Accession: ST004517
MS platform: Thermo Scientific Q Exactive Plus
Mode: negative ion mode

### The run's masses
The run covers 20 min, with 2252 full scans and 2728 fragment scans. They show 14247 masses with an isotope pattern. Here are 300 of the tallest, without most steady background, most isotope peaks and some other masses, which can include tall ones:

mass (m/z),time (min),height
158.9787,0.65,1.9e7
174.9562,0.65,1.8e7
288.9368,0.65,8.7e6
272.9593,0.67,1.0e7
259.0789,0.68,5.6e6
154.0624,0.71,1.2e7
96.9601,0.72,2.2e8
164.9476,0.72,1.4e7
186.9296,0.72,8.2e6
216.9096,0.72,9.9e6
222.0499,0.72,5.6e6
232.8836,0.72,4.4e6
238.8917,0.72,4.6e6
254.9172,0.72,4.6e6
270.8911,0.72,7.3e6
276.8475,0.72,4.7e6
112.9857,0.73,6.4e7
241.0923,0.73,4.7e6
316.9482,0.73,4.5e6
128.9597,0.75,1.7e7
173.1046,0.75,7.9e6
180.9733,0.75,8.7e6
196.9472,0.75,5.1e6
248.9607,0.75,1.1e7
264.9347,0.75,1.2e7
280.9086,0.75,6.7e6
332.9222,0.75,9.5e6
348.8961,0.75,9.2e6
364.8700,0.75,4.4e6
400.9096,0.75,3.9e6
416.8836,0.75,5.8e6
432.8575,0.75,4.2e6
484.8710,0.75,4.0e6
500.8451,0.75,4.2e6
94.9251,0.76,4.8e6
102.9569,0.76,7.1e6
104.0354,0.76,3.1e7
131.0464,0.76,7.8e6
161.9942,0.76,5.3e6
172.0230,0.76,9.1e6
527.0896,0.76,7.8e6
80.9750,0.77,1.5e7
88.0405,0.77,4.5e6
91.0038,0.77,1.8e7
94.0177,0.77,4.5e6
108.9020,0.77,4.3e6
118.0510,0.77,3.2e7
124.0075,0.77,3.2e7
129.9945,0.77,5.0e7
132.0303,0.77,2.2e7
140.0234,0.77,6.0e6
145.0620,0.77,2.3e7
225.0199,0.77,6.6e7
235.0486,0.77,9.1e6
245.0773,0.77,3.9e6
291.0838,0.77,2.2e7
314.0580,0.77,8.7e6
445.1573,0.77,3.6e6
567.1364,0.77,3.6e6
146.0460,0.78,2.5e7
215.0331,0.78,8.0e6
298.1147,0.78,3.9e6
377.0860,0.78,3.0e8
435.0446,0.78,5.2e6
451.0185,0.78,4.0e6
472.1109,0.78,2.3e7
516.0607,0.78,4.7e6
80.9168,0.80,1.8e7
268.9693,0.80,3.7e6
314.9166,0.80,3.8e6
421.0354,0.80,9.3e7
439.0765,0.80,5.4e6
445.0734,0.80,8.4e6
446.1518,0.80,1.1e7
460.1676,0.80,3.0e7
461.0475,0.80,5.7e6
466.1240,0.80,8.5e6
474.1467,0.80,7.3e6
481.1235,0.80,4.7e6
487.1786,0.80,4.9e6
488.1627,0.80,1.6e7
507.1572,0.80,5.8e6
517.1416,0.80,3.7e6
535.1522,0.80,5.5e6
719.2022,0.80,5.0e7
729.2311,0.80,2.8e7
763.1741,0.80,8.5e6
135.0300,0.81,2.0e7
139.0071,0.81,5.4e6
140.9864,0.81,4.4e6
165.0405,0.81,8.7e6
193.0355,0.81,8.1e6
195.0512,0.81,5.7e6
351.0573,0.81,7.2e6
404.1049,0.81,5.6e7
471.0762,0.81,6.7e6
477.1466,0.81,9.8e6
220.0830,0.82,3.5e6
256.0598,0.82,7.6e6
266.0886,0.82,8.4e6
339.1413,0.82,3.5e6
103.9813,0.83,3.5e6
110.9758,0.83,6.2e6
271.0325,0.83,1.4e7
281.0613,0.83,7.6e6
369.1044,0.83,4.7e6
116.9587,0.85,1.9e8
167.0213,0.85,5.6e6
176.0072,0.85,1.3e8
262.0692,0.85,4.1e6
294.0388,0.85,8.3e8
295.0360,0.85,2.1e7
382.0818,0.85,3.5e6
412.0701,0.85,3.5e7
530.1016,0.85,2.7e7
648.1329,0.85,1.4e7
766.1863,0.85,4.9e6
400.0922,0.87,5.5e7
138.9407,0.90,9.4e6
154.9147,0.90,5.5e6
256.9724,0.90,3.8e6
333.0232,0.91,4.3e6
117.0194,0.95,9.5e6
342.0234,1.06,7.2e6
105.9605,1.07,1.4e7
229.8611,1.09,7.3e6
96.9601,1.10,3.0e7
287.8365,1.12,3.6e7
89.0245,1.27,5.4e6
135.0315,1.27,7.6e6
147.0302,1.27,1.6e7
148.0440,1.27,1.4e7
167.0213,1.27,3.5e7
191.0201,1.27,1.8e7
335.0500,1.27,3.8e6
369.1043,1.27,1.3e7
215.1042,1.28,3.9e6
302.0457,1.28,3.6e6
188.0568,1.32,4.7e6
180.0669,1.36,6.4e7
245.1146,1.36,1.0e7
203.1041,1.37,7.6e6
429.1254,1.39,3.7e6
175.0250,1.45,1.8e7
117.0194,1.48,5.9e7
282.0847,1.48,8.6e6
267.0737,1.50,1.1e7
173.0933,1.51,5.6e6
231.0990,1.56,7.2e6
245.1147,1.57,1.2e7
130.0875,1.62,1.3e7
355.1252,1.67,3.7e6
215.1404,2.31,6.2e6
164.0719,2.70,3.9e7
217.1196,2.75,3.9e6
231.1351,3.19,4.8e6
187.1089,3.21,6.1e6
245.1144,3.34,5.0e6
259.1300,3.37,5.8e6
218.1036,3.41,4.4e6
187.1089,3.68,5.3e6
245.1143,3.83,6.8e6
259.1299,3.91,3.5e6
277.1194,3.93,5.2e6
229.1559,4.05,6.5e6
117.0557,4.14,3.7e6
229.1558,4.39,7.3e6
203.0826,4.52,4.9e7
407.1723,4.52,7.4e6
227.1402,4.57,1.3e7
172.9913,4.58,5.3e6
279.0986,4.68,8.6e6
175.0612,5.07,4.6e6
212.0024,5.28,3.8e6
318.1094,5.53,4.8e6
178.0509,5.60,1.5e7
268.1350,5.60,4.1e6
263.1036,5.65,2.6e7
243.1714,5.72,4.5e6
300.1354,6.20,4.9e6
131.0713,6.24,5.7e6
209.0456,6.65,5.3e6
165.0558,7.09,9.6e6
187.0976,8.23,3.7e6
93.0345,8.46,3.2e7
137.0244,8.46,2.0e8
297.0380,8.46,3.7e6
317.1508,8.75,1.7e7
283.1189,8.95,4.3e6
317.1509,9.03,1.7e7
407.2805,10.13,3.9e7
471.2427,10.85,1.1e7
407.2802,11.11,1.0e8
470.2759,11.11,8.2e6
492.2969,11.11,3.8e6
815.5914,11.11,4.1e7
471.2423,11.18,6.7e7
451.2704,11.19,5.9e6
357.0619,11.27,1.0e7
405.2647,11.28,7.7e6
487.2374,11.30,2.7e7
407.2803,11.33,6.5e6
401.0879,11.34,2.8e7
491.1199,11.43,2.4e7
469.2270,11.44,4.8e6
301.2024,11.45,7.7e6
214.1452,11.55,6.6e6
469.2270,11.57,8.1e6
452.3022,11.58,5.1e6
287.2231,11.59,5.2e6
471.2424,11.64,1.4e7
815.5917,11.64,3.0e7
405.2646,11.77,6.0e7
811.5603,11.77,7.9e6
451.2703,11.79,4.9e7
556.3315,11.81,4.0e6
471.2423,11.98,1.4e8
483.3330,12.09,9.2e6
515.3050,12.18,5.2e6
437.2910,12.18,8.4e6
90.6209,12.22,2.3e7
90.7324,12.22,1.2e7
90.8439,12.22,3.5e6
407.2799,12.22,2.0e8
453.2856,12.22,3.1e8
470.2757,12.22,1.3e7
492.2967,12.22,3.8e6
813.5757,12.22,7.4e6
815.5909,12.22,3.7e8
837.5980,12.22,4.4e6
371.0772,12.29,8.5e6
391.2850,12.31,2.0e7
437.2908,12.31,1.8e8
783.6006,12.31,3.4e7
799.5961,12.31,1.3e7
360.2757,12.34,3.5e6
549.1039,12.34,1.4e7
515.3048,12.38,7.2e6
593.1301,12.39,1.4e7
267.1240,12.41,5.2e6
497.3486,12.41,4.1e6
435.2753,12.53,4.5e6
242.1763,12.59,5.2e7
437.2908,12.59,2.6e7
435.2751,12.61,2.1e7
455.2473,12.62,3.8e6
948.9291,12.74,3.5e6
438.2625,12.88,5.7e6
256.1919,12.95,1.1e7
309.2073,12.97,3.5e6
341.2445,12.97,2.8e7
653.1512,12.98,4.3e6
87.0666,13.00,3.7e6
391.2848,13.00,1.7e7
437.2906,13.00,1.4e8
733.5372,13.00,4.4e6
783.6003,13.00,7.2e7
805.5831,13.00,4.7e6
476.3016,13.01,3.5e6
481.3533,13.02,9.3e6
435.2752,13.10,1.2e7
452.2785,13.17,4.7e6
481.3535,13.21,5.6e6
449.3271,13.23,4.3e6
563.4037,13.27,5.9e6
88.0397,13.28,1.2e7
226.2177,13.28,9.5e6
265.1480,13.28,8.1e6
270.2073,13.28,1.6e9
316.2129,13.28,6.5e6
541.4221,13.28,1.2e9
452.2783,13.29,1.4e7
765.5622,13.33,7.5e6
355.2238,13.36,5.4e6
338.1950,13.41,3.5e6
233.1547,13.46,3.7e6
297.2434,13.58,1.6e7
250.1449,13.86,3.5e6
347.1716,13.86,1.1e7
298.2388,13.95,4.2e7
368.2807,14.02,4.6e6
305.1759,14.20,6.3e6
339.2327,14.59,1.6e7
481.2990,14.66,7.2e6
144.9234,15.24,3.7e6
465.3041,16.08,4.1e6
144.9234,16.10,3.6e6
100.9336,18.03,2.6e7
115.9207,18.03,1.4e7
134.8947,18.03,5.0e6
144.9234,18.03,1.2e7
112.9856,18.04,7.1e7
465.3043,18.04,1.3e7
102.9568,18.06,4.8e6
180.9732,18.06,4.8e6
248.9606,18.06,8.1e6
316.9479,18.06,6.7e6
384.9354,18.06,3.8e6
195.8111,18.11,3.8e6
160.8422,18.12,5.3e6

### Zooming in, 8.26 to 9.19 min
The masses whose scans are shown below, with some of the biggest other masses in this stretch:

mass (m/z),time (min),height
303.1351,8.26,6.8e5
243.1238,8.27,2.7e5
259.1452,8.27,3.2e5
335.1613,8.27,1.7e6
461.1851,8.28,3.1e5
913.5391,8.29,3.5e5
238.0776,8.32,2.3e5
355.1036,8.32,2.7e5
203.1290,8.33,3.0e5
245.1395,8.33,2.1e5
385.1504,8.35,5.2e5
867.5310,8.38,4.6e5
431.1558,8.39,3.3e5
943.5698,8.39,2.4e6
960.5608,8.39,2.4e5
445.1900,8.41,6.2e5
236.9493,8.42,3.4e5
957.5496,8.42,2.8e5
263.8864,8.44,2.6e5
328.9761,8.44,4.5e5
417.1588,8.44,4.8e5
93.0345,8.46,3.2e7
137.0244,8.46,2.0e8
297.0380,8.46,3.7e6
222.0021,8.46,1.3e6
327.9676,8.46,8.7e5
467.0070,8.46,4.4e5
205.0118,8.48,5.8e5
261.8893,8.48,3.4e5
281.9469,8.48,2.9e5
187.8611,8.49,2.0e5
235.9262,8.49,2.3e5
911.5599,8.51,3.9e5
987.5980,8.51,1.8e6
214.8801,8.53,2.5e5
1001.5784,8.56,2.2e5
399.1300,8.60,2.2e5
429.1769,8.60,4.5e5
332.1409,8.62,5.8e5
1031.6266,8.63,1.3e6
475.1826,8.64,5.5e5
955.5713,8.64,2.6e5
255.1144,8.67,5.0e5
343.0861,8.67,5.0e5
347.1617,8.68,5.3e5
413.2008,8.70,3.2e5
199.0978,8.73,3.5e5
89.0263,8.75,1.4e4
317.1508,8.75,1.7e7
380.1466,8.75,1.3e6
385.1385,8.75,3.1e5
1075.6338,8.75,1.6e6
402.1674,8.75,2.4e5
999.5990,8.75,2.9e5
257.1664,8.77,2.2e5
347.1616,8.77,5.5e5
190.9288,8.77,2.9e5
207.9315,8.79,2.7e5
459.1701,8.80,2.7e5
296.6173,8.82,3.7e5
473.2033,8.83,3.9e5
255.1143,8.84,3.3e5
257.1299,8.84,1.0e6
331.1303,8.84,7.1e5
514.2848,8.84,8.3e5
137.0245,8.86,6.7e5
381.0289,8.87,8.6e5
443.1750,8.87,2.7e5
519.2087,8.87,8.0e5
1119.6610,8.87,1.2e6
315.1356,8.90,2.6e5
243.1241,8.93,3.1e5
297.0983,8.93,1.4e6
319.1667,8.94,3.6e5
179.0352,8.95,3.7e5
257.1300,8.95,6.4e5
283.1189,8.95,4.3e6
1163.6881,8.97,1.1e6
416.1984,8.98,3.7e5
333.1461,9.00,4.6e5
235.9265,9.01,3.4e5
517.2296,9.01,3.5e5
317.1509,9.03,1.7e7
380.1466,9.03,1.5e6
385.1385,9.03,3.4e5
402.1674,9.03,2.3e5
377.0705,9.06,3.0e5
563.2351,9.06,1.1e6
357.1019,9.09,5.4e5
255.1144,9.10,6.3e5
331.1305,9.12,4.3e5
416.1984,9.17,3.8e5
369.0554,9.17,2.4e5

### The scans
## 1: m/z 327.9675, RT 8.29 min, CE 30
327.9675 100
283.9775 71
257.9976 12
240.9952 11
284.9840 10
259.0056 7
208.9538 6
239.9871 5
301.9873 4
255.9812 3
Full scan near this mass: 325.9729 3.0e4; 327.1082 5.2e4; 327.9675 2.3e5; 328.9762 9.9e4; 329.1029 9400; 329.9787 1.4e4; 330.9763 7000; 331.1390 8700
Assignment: Likely inorganic or metal-containing ion. Confidence 0.80.

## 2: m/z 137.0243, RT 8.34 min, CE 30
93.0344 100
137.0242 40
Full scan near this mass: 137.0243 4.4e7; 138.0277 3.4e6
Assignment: C7H5O3-; most likely C7H6O3 as [M-H]-. No structure assigned. Confidence 0.96.
Structure candidates for C7H6O3 [M-H]-, most likely first:
  Salicylic acid, O=C(O)c1ccccc1O, p=0.36
  4-Hydroxybenzoic acid, O=C(O)c1ccc(O)cc1, p=0.04
  3-hydroxybenzoic acid, O=C(O)c1cccc(O)c1, p=0.03
  not listed, p=0.57
Peak formulas, by exact mass:
  93.0344 C6H5O-
  137.0242 precursor

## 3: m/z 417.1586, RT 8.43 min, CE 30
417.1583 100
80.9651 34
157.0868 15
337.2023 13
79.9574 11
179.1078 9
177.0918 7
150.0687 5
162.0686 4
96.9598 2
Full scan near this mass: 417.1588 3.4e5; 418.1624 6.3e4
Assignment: C19H29O8S-; most likely C19H30O8S as [M-H]-. No structure assigned. Confidence 0.89.
Peak formulas, by exact mass:
  80.9651 HO3S-
  96.9598 HO4S-
  150.0687 C9H10O2-•
  157.0868 C8H13O3-
  162.0686 C10H10O2-•
  177.0918 C11H13O2-
  179.1078 C11H15O2-
  337.2023 C19H29O5-
  417.1583 precursor

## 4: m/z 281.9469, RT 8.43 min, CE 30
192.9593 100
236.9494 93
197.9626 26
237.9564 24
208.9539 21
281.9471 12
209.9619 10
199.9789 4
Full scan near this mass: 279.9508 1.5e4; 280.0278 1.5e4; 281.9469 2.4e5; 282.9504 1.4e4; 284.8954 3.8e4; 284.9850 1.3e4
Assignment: Likely inorganic or metal-containing ion. Confidence 0.80.

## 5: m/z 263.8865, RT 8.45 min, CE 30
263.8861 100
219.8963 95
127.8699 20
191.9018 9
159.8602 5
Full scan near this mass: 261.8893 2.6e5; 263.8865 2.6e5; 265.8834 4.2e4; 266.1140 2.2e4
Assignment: Likely inorganic or metal-containing ion. Confidence 0.65.

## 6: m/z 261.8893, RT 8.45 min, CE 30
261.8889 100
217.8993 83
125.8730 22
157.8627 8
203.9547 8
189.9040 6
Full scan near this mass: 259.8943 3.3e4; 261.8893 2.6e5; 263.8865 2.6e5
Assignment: Likely inorganic or metal-containing ion. Confidence 0.80.

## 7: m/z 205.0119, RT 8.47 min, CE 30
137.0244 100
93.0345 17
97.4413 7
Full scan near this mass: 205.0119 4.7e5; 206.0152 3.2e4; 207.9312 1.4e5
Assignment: Elutes with scan 2, and together they fit one molecule, C7H6O3, as [M-H]- there and [M-H+HCOONa]- here. So this ion is probably C8H6NaO5-.
Peak formulas, by exact mass:
  93.0345 C6H5O-
  137.0244 C7H5O3-

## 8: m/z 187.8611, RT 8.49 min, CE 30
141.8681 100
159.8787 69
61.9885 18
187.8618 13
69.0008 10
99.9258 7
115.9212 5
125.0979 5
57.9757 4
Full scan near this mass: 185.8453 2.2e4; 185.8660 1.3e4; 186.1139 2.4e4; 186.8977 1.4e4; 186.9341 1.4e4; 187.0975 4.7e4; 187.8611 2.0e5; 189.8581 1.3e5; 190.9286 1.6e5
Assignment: Likely inorganic or metal-containing ion. Confidence 0.80.

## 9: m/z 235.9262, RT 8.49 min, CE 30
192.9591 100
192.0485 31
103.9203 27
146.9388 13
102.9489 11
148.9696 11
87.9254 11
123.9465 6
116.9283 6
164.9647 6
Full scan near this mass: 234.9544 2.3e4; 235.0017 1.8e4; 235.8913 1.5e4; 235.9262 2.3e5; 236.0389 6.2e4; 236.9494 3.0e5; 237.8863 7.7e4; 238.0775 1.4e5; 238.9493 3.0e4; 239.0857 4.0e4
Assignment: Likely inorganic or metal-containing ion. Confidence 0.80.

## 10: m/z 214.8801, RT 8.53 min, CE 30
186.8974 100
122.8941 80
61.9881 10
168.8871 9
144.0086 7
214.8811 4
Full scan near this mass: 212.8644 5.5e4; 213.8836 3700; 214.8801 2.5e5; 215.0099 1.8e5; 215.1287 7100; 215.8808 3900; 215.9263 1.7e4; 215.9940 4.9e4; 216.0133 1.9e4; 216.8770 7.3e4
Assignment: Likely inorganic or metal-containing ion. Confidence 0.80.

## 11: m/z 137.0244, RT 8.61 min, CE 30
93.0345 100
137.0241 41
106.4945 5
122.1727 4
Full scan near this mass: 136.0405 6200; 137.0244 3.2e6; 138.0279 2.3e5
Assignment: C7H5O3-; most likely C7H6O3 as [M-H]-. No structure assigned. This scan alone may not settle the call. Confidence 0.73.
Structure candidates for C7H6O3 [M-H]-, most likely first:
  Salicylic acid, O=C(O)c1ccccc1O, p=0.32
  4-Hydroxybenzoic acid, O=C(O)c1ccc(O)cc1, p=0.06
  3-hydroxybenzoic acid, O=C(O)c1cccc(O)c1, p=0.05
  not listed, p=0.57
Peak formulas, by exact mass:
  93.0345 C6H5O-
  137.0241 precursor

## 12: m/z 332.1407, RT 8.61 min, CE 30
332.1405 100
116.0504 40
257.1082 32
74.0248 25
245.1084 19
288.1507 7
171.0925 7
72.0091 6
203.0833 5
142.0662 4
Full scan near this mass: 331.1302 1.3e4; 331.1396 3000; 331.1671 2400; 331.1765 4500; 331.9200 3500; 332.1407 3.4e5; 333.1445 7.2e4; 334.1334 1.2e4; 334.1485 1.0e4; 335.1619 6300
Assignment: Composition C20H18N3O2-; not identified further. Confidence 1.00.
Peak formulas, by exact mass:
  72.0091 C2H2NO2-
  74.0248 C2H4NO2-
  116.0504 C8H6N-
  142.0662 C10H8N-
  171.0925 C11H11N2-
  203.0833 C11H11N2O2-
  245.1084 C17H13N2-
  257.1082 C18H13N2-
  288.1507 C19H18N3-
  332.1405 precursor

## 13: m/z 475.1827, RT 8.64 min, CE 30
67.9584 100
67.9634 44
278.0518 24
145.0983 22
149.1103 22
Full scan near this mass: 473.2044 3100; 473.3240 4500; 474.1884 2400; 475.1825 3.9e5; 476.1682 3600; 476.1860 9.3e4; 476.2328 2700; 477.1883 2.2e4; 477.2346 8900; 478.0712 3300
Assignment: Composition C21H31O12-; not identified further. This ion alone may not settle the call. Some main peaks are unassigned, so the spectrum may be mixed.

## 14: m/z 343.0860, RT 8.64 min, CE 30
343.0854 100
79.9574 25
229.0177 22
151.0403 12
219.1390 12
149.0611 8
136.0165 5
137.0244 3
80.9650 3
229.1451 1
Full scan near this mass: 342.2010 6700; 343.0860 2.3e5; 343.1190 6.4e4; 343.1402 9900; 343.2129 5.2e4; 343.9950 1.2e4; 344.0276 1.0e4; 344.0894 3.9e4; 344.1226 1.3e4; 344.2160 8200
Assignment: C15H19O7S-; most likely C15H20O7S as [M-H]-. No structure assigned. Confidence 0.85.
Structure candidates for C15H20O7S [M-H]-, most likely first:
  gamma-CEHC sulfate, Cc1c(OS(=O)(=O)O)cc2c(c1C)OC(C)(CCC(=O)O)CC2, p=0.21
  not listed, p=0.79
Peak formulas, by exact mass:
  80.9650 HO3S-
  136.0165 C7H4O3-•
  137.0244 C7H5O3-
  149.0611 C9H9O2-
  151.0403 C8H7O3-
  219.1390 C14H19O2-
  229.0177 C9H9O5S-
  343.0854 precursor

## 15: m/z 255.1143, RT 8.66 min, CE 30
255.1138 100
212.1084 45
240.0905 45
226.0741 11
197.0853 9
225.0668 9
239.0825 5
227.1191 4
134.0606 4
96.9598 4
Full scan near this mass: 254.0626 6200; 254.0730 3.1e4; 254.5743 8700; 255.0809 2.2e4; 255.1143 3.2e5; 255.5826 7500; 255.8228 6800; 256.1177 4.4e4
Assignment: C15H15N2O2-; most likely C15H16N2O2 as [M-H]-. No structure assigned. Confidence 0.96.
Peak formulas, by exact mass:
  134.0606 C8H8NO-
  197.0853 C13H11NO-•
  212.1084 C14H14NO-
  225.0668 C13H9N2O2-
  226.0741 C13H10N2O2-•
  227.1191 C14H15N2O-
  239.0825 C14H11N2O2-
  240.0905 C14H12N2O2-•
  255.1138 precursor

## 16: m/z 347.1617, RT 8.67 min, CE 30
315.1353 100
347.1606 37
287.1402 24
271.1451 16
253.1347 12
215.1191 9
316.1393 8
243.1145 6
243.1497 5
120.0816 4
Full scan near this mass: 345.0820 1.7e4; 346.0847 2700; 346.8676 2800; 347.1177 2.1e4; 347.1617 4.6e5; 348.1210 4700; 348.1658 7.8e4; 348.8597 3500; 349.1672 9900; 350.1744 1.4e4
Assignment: Composition C18H23N2O5-; not identified further. Confidence 1.00.
Peak formulas, by exact mass:
  120.0816 C8H10N-
  215.1191 C13H15N2O-
  243.1145 C14H15N2O2-
  243.1497 C15H19N2O-
  253.1347 C16H17N2O-
  271.1451 C16H19N2O2-
  287.1402 C16H19N2O3-
  315.1353 C17H19N2O4-
  347.1606 precursor

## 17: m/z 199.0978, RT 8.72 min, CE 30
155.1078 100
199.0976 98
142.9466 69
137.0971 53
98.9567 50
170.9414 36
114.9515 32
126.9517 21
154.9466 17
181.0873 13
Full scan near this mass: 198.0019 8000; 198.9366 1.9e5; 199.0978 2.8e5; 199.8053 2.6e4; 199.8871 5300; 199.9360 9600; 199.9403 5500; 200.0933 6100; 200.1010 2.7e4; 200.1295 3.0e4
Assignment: C10H15O4-; most likely C10H16O4 as [M-H]-. No structure assigned.

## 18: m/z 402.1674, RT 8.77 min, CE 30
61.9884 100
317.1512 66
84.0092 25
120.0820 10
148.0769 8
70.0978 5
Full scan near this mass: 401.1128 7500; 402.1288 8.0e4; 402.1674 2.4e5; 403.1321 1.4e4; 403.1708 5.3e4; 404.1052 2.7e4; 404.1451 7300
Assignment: Best ion formula, uncertain: C20H24N3O6-. Confidence 0.52.
Peak formulas, by exact mass:
  84.0092 C3H2NO2-
  120.0820 C8H10N-
  148.0769 C9H10NO-
  317.1512 C17H21N2O4-

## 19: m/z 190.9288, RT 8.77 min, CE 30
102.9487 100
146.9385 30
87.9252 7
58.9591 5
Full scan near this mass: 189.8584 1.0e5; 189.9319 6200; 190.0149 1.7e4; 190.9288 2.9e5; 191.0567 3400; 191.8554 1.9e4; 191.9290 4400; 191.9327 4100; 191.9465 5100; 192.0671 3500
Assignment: Likely inorganic or metal-containing ion. Confidence 0.80.

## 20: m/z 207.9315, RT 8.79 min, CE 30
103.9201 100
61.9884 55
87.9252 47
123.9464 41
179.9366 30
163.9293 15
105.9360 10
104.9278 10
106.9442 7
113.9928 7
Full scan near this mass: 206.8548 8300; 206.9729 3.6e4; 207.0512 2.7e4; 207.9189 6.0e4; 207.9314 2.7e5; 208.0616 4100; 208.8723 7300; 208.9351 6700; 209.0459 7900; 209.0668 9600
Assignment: Likely inorganic or metal-containing ion. Confidence 0.80.

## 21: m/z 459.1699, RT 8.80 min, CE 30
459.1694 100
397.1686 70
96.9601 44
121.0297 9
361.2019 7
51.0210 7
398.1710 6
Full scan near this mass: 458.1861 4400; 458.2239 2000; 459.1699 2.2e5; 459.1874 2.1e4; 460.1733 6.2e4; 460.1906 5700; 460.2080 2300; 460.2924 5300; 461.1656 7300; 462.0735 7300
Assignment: C21H31O9S-; most likely C21H32O9S as [M-H]-. No structure assigned. Confidence 0.88.
Peak formulas, by exact mass:
  96.9601 HO4S-
  121.0297 C7H5O2-
  361.2019 C21H29O5-
  397.1686 C20H29O6S-
  459.1694 precursor

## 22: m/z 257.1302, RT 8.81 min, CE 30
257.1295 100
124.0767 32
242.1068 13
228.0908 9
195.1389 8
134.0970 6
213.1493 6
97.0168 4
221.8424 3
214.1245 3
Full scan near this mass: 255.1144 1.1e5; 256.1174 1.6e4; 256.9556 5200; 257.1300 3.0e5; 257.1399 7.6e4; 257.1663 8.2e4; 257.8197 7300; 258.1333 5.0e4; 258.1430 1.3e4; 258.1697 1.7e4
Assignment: C15H17N2O2-; most likely C15H18N2O2 as [M-H]-. No structure assigned. Confidence 0.70.
Peak formulas, by exact mass:
  97.0168 C4H3NO2-•
  124.0767 C7H10NO-
  134.0970 C9H12N-
  214.1245 C14H16NO-
  228.0908 C13H12N2O2-•
  242.1068 C14H14N2O2-•
  257.1295 precursor

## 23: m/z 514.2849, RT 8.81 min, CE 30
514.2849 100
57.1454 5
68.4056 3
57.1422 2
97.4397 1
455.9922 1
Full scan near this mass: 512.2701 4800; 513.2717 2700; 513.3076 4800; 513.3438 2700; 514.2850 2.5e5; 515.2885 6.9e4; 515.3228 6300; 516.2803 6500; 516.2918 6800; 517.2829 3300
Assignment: Best ion formula, uncertain: C26H44NO7S-. This scan alone may not settle the call.

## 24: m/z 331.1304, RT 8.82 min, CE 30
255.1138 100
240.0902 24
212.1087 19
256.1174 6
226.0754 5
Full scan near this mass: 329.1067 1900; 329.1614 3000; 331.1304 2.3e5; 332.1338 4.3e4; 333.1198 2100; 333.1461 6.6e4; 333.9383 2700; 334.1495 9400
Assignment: Best ion formula, uncertain: C17H19N2O5-. Confidence 0.66.
Peak formulas, by exact mass:
  212.1087 C14H14NO-
  240.0902 C14H12N2O2-•
  255.1138 C15H15N2O2-

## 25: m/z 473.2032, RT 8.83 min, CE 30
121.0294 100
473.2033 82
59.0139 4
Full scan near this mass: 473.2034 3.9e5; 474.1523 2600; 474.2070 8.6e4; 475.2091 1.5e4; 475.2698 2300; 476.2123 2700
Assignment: Best ion formula, uncertain: C22H33O11-. Confidence 0.59.
Structure candidates for C22H34O11 [M-H]-, most likely first:
  O=C(O)c1ccc(C(=O)OCCOCCOCCOCCOCCOCCOCCO)cc1 (in silico), p=0.08
  O=C(O)c1ccccc1C(=O)OCCOCCOCCOCCOCCOCCOCCO (in silico), p=0.03
  O=C(O)c1cccc(C(=O)OCCOCCOCCOCCOCCOCCOCCO)c1 (in silico), p=0.03
  not listed, p=0.86
Peak formulas, by exact mass:
  59.0139 C2H3O2-
  121.0294 C7H5O2-
  473.2033 precursor

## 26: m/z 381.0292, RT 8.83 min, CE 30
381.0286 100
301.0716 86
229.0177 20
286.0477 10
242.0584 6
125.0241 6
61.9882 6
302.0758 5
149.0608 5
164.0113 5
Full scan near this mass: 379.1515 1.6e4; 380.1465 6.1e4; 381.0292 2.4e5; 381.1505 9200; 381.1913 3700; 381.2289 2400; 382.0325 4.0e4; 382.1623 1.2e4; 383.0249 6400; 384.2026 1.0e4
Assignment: C16H13O9S-; most likely C16H14O9S as [M-H]-. No structure assigned. Confidence 0.99.
Structure candidates for C16H14O9S [M-H]-, most likely first:
  hesperetin 3'-O-sulfate, COc1ccc(C2CC(=O)c3c(O)cc(O)cc3O2)cc1OS(=O)(=O)O, p=0.13
  COc1cc(C2CC(=O)c3c(O)cc(O)cc3O2)ccc1OS(=O)(=O)O (in silico), p=0.05
  not listed, p=0.82
Peak formulas, by exact mass:
  125.0241 C6H5O3-
  149.0608 C9H9O2-
  229.0177 C9H9O5S-
  286.0477 C15H10O6-•
  301.0716 C16H13O6-
  381.0286 precursor

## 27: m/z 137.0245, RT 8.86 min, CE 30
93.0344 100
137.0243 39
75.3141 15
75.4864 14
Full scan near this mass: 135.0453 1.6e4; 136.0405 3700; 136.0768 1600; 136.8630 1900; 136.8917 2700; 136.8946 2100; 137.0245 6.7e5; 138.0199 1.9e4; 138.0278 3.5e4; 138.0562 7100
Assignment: Best ion formula, uncertain: C7H5O3-. May be an in-source fragment. Confidence 0.73.
Peak formulas, by exact mass:
  93.0344 C6H5O-
  137.0243 precursor

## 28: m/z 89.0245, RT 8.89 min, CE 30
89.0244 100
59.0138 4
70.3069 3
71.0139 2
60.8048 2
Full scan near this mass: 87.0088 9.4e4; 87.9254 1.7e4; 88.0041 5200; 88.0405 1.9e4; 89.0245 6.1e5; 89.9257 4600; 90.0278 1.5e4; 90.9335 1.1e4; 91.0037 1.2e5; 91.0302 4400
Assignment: [M-H]- of C3H6O3; a weak lead is Glyceraldehyde, O=CC(O)CO or something close to it. Confidence 0.53.
Peak formulas, by exact mass:
  59.0138 C2H3O2-
  71.0139 C3H3O2-
  89.0244 precursor

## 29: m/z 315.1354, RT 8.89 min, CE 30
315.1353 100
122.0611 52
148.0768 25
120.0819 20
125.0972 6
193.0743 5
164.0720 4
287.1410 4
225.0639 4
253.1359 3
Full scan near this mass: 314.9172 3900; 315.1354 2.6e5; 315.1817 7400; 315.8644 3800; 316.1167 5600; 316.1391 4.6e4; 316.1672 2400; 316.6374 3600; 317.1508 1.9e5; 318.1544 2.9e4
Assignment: C17H19N2O4-; most likely C17H20N2O4 as [M-H]-. No structure assigned. Confidence 0.82.
Peak formulas, by exact mass:
  120.0819 C8H10N-
  122.0611 C7H8NO-
  125.0972 C8H13O-
  148.0768 C9H10NO-
  164.0720 C9H10NO2-
  287.1410 C16H19N2O3-
  315.1353 precursor

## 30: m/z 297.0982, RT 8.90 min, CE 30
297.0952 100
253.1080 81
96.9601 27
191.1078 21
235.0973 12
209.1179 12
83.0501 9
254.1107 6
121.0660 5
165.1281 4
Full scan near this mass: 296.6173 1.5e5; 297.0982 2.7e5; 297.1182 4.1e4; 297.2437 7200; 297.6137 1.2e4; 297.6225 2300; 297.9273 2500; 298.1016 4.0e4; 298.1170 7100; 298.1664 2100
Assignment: Mass differences fit CO2 to 253.1080. Formula: undetermined. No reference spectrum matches.

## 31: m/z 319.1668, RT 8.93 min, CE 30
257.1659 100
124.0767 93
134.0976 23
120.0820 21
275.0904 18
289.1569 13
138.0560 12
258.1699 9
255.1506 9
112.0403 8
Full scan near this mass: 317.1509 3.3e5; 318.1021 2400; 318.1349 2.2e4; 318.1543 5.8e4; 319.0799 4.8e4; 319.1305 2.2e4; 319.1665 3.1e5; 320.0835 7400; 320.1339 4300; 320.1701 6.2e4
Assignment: Best ion formula, uncertain: C17H23N2O4-. Confidence 0.51.
Peak formulas, by exact mass:
  112.0403 C5H6NO2-
  120.0820 C8H10N-
  124.0767 C7H10NO-
  134.0976 C9H12N-
  138.0560 C7H8NO2-
  255.1506 C16H19N2O-
  257.1659 C16H21N2O-

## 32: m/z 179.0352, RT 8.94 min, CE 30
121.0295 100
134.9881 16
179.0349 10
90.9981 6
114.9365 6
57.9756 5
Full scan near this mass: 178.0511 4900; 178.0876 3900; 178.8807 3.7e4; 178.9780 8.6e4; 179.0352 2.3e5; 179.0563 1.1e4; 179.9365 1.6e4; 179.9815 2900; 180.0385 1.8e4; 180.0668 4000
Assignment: C9H7O4-; most likely C9H8O4 as [M-H]-. No structure assigned. Confidence 0.90.
Structure candidates for C9H8O4 [M-H]-, most likely first:
  2-Formylphenoxyacetic acid, O=Cc1ccccc1OCC(=O)O, p=0.20
  not listed, p=0.80
Peak formulas, by exact mass:
  121.0295 C7H5O2-
  179.0349 precursor

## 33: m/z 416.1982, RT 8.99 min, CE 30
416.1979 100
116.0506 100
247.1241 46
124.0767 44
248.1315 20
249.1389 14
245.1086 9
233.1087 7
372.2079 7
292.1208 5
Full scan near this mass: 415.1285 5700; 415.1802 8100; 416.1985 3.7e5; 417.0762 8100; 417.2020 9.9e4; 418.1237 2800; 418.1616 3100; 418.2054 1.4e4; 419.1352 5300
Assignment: C25H26N3O3-; most likely C25H27N3O3 as [M-H]-. No structure assigned. Confidence 0.94.
Peak formulas, by exact mass:
  116.0506 C8H6N-
  124.0767 C7H10NO-
  233.1087 C16H13N2-
  245.1086 C17H13N2-
  247.1241 C17H15N2-
  248.1315 C17H16N2-•
  249.1389 C17H17N2-
  372.2079 C24H26N3O-
  416.1979 precursor

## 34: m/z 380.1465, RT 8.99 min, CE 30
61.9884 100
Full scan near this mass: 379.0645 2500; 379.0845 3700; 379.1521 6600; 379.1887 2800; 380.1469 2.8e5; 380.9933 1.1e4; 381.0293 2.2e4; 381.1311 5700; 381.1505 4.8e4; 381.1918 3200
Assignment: Best ion formula, uncertain: C17H22N3O7-. This scan alone may not settle the call. Confidence 0.87.

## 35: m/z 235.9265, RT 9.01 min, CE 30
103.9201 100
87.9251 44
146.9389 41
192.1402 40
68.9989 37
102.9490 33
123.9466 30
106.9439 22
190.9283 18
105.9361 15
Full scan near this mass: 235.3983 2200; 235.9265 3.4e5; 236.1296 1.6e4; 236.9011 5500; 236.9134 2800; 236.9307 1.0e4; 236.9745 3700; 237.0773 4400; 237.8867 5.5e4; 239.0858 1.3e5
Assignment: Likely inorganic or metal-containing ion. Confidence 0.80.

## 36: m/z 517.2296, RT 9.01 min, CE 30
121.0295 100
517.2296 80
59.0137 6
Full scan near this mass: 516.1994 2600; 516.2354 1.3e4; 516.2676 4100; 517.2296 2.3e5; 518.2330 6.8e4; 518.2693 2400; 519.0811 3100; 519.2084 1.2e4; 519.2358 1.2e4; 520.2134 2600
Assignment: Best ion formula, uncertain: C24H37O12-. Confidence 0.67.
Structure candidates for C24H38O12 [M-H]-, most likely first:
  O=C(O)c1ccc(C(=O)OCCOCCOCCOCCOCCOCCOCCOCCO)cc1 (in silico), p=0.08
  O=C(O)c1cccc(C(=O)OCCOCCOCCOCCOCCOCCOCCOCCO)c1 (in silico), p=0.03
  O=C(O)OCCOCCOCCOCCOCCOCCOCCOCCOC(=O)c1ccccc1 (in silico), p=0.03
  not listed, p=0.86
Peak formulas, by exact mass:
  59.0137 C2H3O2-
  121.0295 C7H5O2-
  517.2296 precursor

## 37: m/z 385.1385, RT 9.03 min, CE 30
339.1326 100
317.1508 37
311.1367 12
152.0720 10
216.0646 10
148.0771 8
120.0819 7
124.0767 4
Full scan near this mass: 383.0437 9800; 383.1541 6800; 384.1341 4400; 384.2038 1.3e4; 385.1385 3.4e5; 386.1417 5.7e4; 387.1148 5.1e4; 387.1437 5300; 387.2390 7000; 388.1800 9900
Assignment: Best ion formula, uncertain: C18H22N2NaO6-. This ion alone may not settle the call. Confidence 0.79.
Peak formulas, by exact mass:
  120.0819 C8H10N-
  124.0767 C7H10NO-
  148.0771 C9H10NO-
  152.0720 C8H10NO2-
  216.0646 C10H11NNaO3-
  311.1367 C16H20N2NaO3-
  317.1508 C17H21N2O4-
  339.1326 C17H20N2NaO4-

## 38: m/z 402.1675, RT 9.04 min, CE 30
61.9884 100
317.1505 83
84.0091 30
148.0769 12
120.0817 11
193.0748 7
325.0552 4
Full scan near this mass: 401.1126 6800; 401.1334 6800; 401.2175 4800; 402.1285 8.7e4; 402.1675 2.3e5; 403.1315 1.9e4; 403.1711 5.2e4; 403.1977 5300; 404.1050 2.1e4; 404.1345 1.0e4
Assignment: Best ion formula, uncertain: C20H24N3O6-. Confidence 0.52.
Peak formulas, by exact mass:
  84.0091 C3H2NO2-
  120.0817 C8H10N-
  148.0769 C9H10NO-
  317.1505 C17H21N2O4-

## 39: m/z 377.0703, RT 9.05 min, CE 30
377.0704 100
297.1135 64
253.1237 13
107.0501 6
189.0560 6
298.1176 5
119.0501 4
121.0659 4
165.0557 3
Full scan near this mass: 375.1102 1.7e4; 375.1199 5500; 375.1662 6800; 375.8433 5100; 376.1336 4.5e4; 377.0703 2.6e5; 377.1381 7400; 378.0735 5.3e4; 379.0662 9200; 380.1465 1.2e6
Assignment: C18H17O7S-; most likely C18H18O7S as [M-H]-. No structure assigned. Confidence 0.97.
Structure candidates for C18H18O7S [M-H]-, most likely first:
  Enterolactone 3''-sulfate, O=C1OCC(Cc2cccc(OS(=O)(=O)O)c2)C1Cc1cccc(O)c1, p=0.39
  Enterolactone 3'-sulfate, O=C1OCC(Cc2cccc(O)c2)C1Cc1cccc(OS(=O)(=O)O)c1, p=0.33
  not listed, p=0.28
Peak formulas, by exact mass:
  107.0501 C7H7O-
  119.0501 C8H7O-
  121.0659 C8H9O-
  165.0557 C9H9O3-
  189.0560 C11H9O3-
  253.1237 C17H17O2-
  297.1135 C18H17O4-
  377.0704 precursor

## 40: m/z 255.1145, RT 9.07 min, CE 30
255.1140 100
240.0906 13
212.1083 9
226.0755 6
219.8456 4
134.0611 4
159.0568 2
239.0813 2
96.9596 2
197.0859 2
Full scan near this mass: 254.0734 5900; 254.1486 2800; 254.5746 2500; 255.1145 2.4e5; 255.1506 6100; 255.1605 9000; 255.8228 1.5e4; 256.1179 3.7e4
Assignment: C15H15N2O2-; most likely C15H16N2O2 as [M-H]-. No structure assigned. Confidence 0.94.
Peak formulas, by exact mass:
  134.0611 C8H8NO-
  159.0568 C9H7N2O-
  212.1083 C14H14NO-
  226.0755 C13H10N2O2-•
  240.0906 C14H12N2O2-•
  255.1140 precursor

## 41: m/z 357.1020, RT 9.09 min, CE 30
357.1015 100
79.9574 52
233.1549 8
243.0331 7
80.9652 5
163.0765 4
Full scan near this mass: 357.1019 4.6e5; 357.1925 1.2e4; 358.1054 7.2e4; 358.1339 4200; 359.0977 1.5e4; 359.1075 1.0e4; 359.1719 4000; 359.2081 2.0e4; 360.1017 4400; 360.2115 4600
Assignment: [M-H]- of C16H22O7S; best candidate, uncertain: Cc1c(C)c2c(c(C)c1OS(=O)(=O)O)CCC(C)(CCC(=O)O)O2. Confidence 0.68.
Structure candidates for C16H22O7S [M-H]-, most likely first:
  Cc1c(C)c2c(c(C)c1OS(=O)(=O)O)CCC(C)(CCC(=O)O)O2, p=0.68
  Cc1c(C)c(OS(=O)(=O)O)c(C)c(CCC2(C)CCC(=O)O2)c1O, p=0.09
  not listed, p=0.23
Peak formulas, by exact mass:
  80.9652 HO3S-
  163.0765 C10H11O2-
  233.1549 C15H21O2-
  243.0331 C10H11O5S-
  357.1015 precursor

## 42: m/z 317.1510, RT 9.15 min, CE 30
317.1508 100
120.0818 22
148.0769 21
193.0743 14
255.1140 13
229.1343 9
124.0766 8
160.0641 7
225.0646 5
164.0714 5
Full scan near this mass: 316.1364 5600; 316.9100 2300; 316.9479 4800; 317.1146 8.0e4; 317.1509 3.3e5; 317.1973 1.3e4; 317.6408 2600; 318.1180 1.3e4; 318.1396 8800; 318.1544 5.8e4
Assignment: Best ion formula, uncertain: C17H21N2O4-. Confidence 0.90.
Peak formulas, by exact mass:
  120.0818 C8H10N-
  124.0766 C7H10NO-
  148.0769 C9H10NO-
  160.0641 C9H8N2O-•
  164.0714 C9H10NO2-
  193.0743 C10H11NO3-•
  229.1343 C14H17N2O-
  255.1140 C15H15N2O2-
  317.1508 precursor

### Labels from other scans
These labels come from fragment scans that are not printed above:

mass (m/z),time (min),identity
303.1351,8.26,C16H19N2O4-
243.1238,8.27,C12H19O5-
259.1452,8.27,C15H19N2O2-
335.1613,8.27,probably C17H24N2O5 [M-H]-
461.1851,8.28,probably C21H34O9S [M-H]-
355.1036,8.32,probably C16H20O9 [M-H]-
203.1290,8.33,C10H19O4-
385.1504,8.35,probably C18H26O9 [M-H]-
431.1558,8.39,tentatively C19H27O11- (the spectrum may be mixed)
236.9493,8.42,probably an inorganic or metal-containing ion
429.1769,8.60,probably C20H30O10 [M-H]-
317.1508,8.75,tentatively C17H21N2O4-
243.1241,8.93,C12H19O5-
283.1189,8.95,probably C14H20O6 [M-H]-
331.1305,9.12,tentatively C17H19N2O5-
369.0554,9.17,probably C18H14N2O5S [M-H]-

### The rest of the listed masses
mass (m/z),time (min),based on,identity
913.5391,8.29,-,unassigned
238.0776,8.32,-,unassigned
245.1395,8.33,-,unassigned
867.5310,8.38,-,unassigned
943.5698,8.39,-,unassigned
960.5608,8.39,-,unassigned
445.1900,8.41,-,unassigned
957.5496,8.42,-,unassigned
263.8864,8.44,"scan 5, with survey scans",probably an isotope peak of 261.8893
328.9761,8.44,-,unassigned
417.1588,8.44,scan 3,probably C19H30O8S [M-H]-
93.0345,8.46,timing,probably an in-source fragment of the molecule that gives 137.0244 (C7H6O3)
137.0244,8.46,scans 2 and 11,probably C7H6O3 [M-H]-
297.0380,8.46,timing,probably [2M+Na-2H]- of the molecule that gives 137.0244 (C7H6O3)
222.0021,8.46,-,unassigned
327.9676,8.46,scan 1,probably an inorganic or metal-containing ion
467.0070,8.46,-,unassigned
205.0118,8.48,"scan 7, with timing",probably [M-H+HCOONa]- of the molecule that gives 137.0244 (C7H6O3)
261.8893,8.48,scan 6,probably an inorganic or metal-containing ion
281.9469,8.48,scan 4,probably an inorganic or metal-containing ion
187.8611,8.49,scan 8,probably an inorganic or metal-containing ion
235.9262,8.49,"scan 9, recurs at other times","probably an inorganic or metal-containing ion (perhaps background, or a peak's tail)"
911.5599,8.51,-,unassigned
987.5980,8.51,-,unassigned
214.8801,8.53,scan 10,probably an inorganic or metal-containing ion
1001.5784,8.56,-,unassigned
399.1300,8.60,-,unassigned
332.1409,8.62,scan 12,C20H18N3O2-
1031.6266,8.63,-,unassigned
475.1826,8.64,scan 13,probably C21H31O12- (the spectrum may be mixed)
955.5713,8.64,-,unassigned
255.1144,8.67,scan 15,probably C15H16N2O2 [M-H]-
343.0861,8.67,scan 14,probably C15H20O7S [M-H]-
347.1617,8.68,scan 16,C18H23N2O5-
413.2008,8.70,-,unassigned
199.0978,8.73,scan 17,probably C10H16O4 [M-H]-
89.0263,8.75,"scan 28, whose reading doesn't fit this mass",unassigned
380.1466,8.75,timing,probably [M+NO3]- of the molecule that gives 317.1508 (tentatively C17H22N2O4)
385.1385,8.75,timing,probably [M-H+HCOONa]- of the molecule that gives 317.1508 (tentatively C17H22N2O4)
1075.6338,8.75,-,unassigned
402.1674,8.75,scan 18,tentatively C20H24N3O6-
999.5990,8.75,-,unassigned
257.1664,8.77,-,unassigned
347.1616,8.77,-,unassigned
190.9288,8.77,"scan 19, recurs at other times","probably an inorganic or metal-containing ion (perhaps background, or a peak's tail)"
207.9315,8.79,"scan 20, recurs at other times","probably an inorganic or metal-containing ion (perhaps background, or a peak's tail)"
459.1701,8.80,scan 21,probably C21H32O9S [M-H]-
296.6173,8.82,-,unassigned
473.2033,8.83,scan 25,tentatively C22H33O11-
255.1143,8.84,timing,probably an in-source fragment of the molecule that gives 331.1303 (tentatively C17H19N2O5-)
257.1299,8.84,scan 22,probably C15H18N2O2 [M-H]-
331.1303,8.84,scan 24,tentatively C17H19N2O5-
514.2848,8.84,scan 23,tentatively C26H44NO7S-
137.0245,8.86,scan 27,tentatively C7H5O3-
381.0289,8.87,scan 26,probably C16H14O9S [M-H]-
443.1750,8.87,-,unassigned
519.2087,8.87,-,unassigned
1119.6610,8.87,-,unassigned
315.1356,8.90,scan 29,probably C17H20N2O4 [M-H]-
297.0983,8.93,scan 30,unassigned
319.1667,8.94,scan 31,tentatively C17H23N2O4-
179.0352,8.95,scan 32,probably C9H8O4 [M-H]-
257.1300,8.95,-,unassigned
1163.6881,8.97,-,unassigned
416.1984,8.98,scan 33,probably C25H27N3O3 [M-H]-
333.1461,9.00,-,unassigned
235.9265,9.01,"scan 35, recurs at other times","probably an inorganic or metal-containing ion (perhaps background, or a peak's tail)"
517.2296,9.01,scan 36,tentatively C24H37O12-
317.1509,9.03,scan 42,"tentatively C17H21N2O4-, which with 380.1466 and 385.1385 fits [M-H]- of C17H22N2O4"
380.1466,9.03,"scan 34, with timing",probably [M+NO3]- of the molecule that gives 317.1509 (tentatively C17H22N2O4)
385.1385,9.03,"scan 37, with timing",probably [M-H+HCOONa]- of the molecule that gives 317.1509 (tentatively C17H22N2O4)
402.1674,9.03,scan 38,tentatively C20H24N3O6-
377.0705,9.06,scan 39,probably C18H18O7S [M-H]-
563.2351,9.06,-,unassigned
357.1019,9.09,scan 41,"tentatively Cc1c(C)c2c(c(C)c1OS(=O)(=O)O)CCC(C)(CCC(=O)O)O2, C16H22O7S [M-H]-"
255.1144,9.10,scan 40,probably C15H16N2O2 [M-H]-
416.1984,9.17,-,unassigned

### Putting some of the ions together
- At 8.46 min, 4 masses probably come from one molecule, C7H6O3: 137.0244 [M-H]-, 205.0118 [M-H+HCOONa]-, 297.0380 [2M+Na-2H]- and 93.0345 fragment.
- At 8.75 min, 3 masses probably come from one molecule, C17H22N2O4: 317.1508 [M-H]-, 380.1466 [M+NO3]- and 385.1385 [M-H+HCOONa]-.
- At 9.03 min, 3 masses probably come from one molecule, C17H22N2O4: 317.1509 [M-H]-, 380.1466 [M+NO3]- and 385.1385 [M-H+HCOONa]-.